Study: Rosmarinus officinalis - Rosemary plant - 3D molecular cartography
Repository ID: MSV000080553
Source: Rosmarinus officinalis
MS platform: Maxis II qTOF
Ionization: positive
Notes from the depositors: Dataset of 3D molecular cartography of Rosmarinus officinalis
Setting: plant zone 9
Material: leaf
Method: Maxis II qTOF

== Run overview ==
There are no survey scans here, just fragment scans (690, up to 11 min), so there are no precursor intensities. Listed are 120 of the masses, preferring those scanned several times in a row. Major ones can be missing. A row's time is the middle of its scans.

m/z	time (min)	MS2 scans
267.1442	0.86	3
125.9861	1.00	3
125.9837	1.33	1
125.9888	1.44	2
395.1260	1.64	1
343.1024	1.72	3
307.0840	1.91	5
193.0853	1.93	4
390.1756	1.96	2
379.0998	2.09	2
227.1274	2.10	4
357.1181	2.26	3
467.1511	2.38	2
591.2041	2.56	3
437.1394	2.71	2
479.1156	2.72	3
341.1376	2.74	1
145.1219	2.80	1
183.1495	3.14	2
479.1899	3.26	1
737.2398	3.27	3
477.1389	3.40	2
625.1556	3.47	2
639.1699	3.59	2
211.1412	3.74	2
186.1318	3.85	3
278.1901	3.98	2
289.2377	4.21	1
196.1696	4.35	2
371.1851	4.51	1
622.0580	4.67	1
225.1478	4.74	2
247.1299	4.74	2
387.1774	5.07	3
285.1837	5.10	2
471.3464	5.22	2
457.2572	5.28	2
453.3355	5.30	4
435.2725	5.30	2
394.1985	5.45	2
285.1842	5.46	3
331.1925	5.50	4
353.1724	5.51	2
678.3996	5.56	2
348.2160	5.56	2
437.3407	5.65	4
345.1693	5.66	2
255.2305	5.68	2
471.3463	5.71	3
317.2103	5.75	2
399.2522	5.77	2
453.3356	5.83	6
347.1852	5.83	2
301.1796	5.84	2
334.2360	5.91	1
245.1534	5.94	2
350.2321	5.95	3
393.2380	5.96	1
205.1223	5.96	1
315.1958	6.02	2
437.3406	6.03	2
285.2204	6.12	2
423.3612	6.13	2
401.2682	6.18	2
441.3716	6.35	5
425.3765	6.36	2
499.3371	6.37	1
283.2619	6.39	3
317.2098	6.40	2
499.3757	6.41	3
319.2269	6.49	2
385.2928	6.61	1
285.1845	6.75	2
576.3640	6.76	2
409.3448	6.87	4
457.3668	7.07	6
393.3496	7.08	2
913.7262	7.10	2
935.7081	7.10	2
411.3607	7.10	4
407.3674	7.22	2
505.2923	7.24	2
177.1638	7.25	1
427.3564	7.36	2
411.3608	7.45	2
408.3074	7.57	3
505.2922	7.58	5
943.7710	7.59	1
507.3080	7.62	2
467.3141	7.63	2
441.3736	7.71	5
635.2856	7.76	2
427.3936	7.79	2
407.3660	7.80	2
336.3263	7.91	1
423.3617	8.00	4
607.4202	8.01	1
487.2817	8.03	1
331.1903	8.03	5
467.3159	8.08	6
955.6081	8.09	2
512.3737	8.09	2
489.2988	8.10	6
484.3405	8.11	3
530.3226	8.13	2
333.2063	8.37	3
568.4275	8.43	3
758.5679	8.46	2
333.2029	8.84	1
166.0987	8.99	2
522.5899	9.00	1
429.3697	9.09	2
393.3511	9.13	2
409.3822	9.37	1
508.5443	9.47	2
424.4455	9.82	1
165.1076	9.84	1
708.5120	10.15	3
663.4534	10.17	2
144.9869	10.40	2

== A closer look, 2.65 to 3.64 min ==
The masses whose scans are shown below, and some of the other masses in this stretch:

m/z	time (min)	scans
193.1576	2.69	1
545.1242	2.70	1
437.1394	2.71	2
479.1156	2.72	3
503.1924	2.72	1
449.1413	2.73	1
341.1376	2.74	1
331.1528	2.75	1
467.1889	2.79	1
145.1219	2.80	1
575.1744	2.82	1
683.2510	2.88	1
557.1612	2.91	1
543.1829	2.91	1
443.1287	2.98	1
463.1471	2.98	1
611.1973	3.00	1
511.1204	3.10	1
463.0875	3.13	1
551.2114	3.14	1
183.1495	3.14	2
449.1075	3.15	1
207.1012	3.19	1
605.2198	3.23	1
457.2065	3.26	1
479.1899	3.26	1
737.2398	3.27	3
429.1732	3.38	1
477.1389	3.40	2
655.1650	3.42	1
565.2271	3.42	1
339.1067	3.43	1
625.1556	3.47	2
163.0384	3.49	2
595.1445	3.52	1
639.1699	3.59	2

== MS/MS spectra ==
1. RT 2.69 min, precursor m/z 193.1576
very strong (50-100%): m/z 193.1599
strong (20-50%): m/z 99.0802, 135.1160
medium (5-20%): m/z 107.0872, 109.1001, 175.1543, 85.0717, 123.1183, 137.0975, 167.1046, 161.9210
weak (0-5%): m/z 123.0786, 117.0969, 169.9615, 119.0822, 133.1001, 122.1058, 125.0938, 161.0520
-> Fragments with one fitting formula: 135.1160 C10H15+, 133.1001 C10H13+, 109.1001 C8H13+. No formula scored well. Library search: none.

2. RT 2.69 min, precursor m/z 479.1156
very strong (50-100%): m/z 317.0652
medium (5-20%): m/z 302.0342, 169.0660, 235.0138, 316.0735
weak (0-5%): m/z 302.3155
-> The ion is C22H23O12+. Class: Flavonoids. A better scan would help confirm this.
Fragment ions: 317.0652: C16H13O7+

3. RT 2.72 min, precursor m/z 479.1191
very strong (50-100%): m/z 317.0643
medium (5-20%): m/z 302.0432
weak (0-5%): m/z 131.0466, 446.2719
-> The ion is C22H23O12+. Class: Flavonoids.
Fragment ions: 302.0432: C15H10O7+• | 317.0643: C16H13O7+

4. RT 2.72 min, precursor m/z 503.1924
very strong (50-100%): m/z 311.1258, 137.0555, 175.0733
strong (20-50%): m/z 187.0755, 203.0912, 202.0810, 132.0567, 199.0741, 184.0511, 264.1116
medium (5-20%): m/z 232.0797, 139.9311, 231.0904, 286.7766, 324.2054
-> The ion is C26H31O10+. A better scan would help confirm this.
Fragment ions: 132.0567: C9H8O+• | 184.0511: C12H8O2+• | 187.0755: C12H11O2+ | 199.0741: C13H11O2+ | 203.0912: C9H15O5+ | 311.1258: C19H19O4+

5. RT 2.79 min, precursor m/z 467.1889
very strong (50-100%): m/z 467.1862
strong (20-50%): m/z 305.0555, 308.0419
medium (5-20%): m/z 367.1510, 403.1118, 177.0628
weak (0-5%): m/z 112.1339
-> Tentatively Banoxantrone, C[N+](C)([O-])CCNc1ccc(NCC[N+](C)(C)[O-])c2c1C(=O)c1c(O)ccc(O)c1C2=O or a related isomer (C22H28N4O6, [M+Na]+).
Fragment ions: 177.0628: C7H10N2NaO2+ | 467.1862: precursor
Ranked candidates for C22H28N4O6 [M+Na]+: Banoxantrone, C[N+](C)([O-])CCNc1ccc(NCC[N+](C)(C)[O-])c2c1C(=O)c1c(O)ccc(O)c1C2=O, p=49% | mitoxantrone, O=C1c2c(O)ccc(O)c2C(=O)c2c(NCCNCCO)ccc(NCCNCCO)c21, p=5% | other, p=46%

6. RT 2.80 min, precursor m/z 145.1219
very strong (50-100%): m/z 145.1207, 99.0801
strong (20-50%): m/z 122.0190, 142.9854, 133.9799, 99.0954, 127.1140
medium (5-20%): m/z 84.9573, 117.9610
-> Ion C8H17O2+, likely [M+H]+ of C8H16O2; structure open.

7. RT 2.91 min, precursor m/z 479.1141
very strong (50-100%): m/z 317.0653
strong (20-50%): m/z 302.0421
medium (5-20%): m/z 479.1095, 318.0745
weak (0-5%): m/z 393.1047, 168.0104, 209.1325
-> The ion is C22H23O12+. Class: Flavonoids.
Fragment ions: 302.0421: C15H10O7+• | 317.0653: C16H13O7+

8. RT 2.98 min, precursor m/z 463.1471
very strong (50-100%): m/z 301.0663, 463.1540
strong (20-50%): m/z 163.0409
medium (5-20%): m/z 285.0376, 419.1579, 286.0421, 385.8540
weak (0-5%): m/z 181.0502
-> Precursor loses CO2 to 419.1579. Candidate ion formulas, none certain: C18H28N2O10P+ 0.30. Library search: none.

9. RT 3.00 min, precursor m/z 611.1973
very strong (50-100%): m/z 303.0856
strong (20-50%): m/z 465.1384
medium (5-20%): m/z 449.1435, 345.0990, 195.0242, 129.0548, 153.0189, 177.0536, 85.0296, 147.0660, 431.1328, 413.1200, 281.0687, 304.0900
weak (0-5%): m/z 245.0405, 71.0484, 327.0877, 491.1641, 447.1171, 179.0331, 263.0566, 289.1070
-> Level 3: C28H34O15 | [M+H]+ | Hesperidin or isomer | COc1ccc(C2CC(=O)c3c(O)cc(OC4OC(COC5OC(C)C(O)C(O)C5O)C(O)C(O)C4O)cc3O2)cc1O The isomer Neohesperidin (COc1ccc(C2CC(=O)c3c(O)cc(OC4OC(CO)C(O)C(O)C4OC4OC(C)C(O)C(O)C4O)cc3O2)cc1O) fits about as well. Belongs to Flavonoids.
Fragment ions: 71.0484: C4H7O+ | 129.0548: C6H9O3+ | 177.0536: C10H9O3+ | 179.0331: C9H7O4+ | 303.0856: C16H15O6+ | 413.1200: C22H21O8+ | 431.1328: C22H23O9+ | 449.1435: C22H25O10+ | 465.1384: C22H25O11+

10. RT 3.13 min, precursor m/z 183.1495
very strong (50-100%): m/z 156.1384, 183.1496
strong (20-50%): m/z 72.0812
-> Ion C10H19N2O+, likely [M+H]+ of C10H18N2O; structure open.
Fragment ions: 72.0812: C4H10N+ | 156.1384: C9H18NO+ | 183.1496: precursor

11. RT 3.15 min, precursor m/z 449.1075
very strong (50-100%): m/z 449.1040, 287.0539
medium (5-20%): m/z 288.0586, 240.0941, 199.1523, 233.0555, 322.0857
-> The ion is C21H21O11+. Class: Flavonoids.
Fragment ions: 240.0941: C19H12+• | 287.0539: C15H11O6+ | 449.1040: precursor

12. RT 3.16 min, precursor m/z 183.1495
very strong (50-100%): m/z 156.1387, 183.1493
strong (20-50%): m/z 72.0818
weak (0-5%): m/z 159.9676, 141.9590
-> Ion C10H19N2O+, likely [M+H]+ of C10H18N2O; structure open. A better scan would help confirm this.
Fragment ions: 156.1387: C9H18NO+ | 183.1493: precursor
Ranked candidates: N-(1-cyano-2-methylpropyl)-3-methylbutanamide, CC(C)CC(=O)NC(C#N)C(C)C as [M+H]+, p=7% | Valrocemide, CCCC(CCC)C(=O)NCC(N)=O as [M+H-H2O]+, p=4% | N-(1-cyano-2-methylpropyl)-2,2-dimethylpropanamide, CC(C)C(C#N)NC(=O)C(C)(C)C as [M+H]+, p=3% | other, p=86%

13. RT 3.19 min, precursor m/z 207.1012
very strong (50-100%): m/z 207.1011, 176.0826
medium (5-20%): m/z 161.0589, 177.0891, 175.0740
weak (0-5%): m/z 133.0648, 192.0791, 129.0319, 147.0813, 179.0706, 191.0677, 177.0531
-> The ion is C12H15O3+.
Fragment ions: 133.0648: C9H9O+ | 161.0589: C10H9O2+ | 175.0740: C11H11O2+ | 176.0826: C11H12O2+• | 207.1011: precursor

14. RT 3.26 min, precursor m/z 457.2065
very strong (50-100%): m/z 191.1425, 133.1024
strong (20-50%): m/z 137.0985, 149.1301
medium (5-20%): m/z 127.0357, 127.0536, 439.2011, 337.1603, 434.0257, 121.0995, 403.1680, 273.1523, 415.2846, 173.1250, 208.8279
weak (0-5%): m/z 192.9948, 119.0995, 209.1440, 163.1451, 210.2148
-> The ion is C22H33O10+. A better scan would help confirm this.

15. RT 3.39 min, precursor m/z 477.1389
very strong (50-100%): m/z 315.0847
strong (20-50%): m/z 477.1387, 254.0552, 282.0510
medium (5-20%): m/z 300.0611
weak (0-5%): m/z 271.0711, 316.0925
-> [M+H]+ of C23H24O11: linaroside, COc1ccc(-c2cc(=O)c3c(O)c(OC)c(OC4OC(CO)C(O)C(O)C4O)cc3o2)cc1, or an isomer much like it. Class: Flavonoids.
Fragment ions: 282.0510: C16H10O5+• | 300.0611: C16H12O6+• | 315.0847: C17H15O6+ | 477.1387: precursor

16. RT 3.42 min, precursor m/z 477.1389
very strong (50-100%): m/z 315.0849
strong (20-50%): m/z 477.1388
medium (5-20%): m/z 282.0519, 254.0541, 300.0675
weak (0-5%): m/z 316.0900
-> [M+H]+ of C23H24O11: linaroside, COc1ccc(-c2cc(=O)c3c(O)c(OC)c(OC4OC(CO)C(O)C(O)C4O)cc3o2)cc1, or an isomer much like it. Class: Flavonoids.
Fragment ions: 282.0519: C16H10O5+• | 315.0849: C17H15O6+ | 477.1388: precursor

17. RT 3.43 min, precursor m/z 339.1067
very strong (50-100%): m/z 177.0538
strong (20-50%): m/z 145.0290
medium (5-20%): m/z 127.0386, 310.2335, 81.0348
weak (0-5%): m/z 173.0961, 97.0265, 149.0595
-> The ion is C16H19O8+.
Fragment ions: 127.0386: C6H7O3+ | 145.0290: C9H5O2+ | 173.0961: C12H13O+ | 177.0538: C10H9O3+

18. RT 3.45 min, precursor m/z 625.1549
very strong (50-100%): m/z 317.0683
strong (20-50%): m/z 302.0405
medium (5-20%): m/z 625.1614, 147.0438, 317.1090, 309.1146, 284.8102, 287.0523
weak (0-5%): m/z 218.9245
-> The ion is C31H29O14+. A better scan would help confirm this.

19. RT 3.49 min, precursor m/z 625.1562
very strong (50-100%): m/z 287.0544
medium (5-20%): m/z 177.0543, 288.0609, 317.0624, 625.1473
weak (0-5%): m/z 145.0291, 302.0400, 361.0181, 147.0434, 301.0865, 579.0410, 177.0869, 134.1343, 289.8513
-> Tentatively COc1cc(C=CC(=O)OCC2OC(Oc3cc(O)c4c(=O)cc(-c5ccc(O)c(O)c5)oc4c3)C(O)C(O)C2O)ccc1O or a related isomer (C31H28O14, [M+H]+). Class: Flavonoids.
Fragment ions: 145.0291: C9H5O2+ | 177.0543: C10H9O3+ | 287.0544: C15H11O6+ | 288.0609: C15H12O6+• | 625.1473: precursor
Ranked candidates for C31H28O14 [M+H]+: COc1cc(C=CC(=O)OCC2OC(Oc3cc(O)c4c(=O)cc(-c5ccc(O)c(O)c5)oc4c3)C(O)C(O)C2O)ccc1O, p=11% | other, p=89%

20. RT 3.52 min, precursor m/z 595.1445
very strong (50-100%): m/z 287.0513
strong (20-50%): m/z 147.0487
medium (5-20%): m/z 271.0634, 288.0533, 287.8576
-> The ion is C30H27O13+.

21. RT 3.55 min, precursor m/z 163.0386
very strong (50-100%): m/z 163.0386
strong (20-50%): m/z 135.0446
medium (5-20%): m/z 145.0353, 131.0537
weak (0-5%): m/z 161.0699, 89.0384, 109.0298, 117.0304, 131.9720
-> The ion is C9H7O3+.
Fragment ions: 89.0384: C7H5+ | 135.0446: C8H7O2+ | 163.0386: precursor

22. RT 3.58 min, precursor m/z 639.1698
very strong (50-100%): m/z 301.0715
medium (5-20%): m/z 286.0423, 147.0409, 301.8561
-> Tentatively COc1cc(C=CC(=O)OCC2OC(Oc3cc4oc(-c5ccc(O)cc5)cc(=O)c4c(O)c3OC)C(O)C(O)C2O)ccc1O or a related isomer (C32H30O14, [M+H]+).
Fragment ions: 301.0715: C16H13O6+
Ranked candidates for C32H30O14 [M+H]+: COc1cc(C=CC(=O)OCC2OC(Oc3cc4oc(-c5ccc(O)cc5)cc(=O)c4c(O)c3OC)C(O)C(O)C2O)ccc1O, p=35% | COc1cc(O)c2c(=O)c(OC3OC(COC(=O)C=Cc4ccc(O)cc4)C(O)C(O)C3O)c(-c3ccc(O)c(OC)c3)oc2c1, p=7% | COc1cc(C=CC(=O)OCC2OC(Oc3cc(O)c4c(=O)cc(-c5ccc(O)c(OC)c5)oc4c3)C(O)C(O)C2O)ccc1O (in silico), p=3% | other, p=55%

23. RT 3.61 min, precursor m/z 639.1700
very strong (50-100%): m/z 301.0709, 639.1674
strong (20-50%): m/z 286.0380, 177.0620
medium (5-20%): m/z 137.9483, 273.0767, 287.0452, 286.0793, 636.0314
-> Ion C32H31O14+, likely [M+H]+ of C32H30O14; structure open. Class: Flavonoids. A better scan would help confirm this.
Fragment ions: 273.0767: C15H13O5+ | 301.0709: C16H13O6+ | 639.1674: precursor
Ranked candidates for C32H30O14 [M+H]+: COc1cc(C=CC(=O)OCC2OC(Oc3cc4oc(-c5ccc(O)cc5)cc(=O)c4c(O)c3OC)C(O)C(O)C2O)ccc1O, p=8% | COc1cc(C=CC(=O)OCC2OC(Oc3cc(O)c4c(=O)cc(-c5ccc(O)c(OC)c5)oc4c3)C(O)C(O)C2O)ccc1O (in silico), p=3% | other, p=89%

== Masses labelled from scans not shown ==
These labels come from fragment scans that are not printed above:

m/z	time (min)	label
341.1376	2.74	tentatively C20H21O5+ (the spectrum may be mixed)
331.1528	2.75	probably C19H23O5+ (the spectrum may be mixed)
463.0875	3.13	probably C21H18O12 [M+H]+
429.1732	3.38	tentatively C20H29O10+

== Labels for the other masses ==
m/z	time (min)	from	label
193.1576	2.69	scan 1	unlabelled
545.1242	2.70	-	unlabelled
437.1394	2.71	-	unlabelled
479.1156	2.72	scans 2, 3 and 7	probably C22H23O12+
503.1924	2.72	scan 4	probably C26H31O10+
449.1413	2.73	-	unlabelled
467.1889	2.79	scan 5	tentatively Banoxantrone or an isomer, C22H28N4O6 [M+Na]+
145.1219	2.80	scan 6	probably C8H16O2 [M+H]+
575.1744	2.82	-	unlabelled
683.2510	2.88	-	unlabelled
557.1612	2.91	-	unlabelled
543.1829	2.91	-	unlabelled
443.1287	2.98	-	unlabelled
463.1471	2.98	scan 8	unlabelled
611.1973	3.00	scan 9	tentatively Hesperidin or an isomer, C28H34O15 [M+H]+
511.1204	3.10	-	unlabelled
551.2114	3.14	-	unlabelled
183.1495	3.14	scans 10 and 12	probably C10H18N2O [M+H]+
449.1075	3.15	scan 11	C21H21O11+
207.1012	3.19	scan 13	C12H15O3+
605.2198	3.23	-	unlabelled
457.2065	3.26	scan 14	probably C22H33O10+
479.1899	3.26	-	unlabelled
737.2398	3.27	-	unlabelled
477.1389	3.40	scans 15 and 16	linaroside or an isomer, C23H24O11 [M+H]+
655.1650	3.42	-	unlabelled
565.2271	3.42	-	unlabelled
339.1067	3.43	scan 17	C16H19O8+
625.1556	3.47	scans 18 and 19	tentatively COc1cc(C=CC(=O)OCC2OC(Oc3cc(O)c4c(=O)cc(-c5ccc(O)c(O)c5)oc4c3)C(O)C(O)C2O)ccc1O or an isomer, C31H28O14 [M+H]+
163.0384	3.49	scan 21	C9H7O3+
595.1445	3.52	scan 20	probably C30H27O13+
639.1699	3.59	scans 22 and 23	tentatively COc1cc(C=CC(=O)OCC2OC(Oc3cc4oc(-c5ccc(O)cc5)cc(=O)c4c(O)c3OC)C(O)C(O)C2O)ccc1O or an isomer, C32H30O14 [M+H]+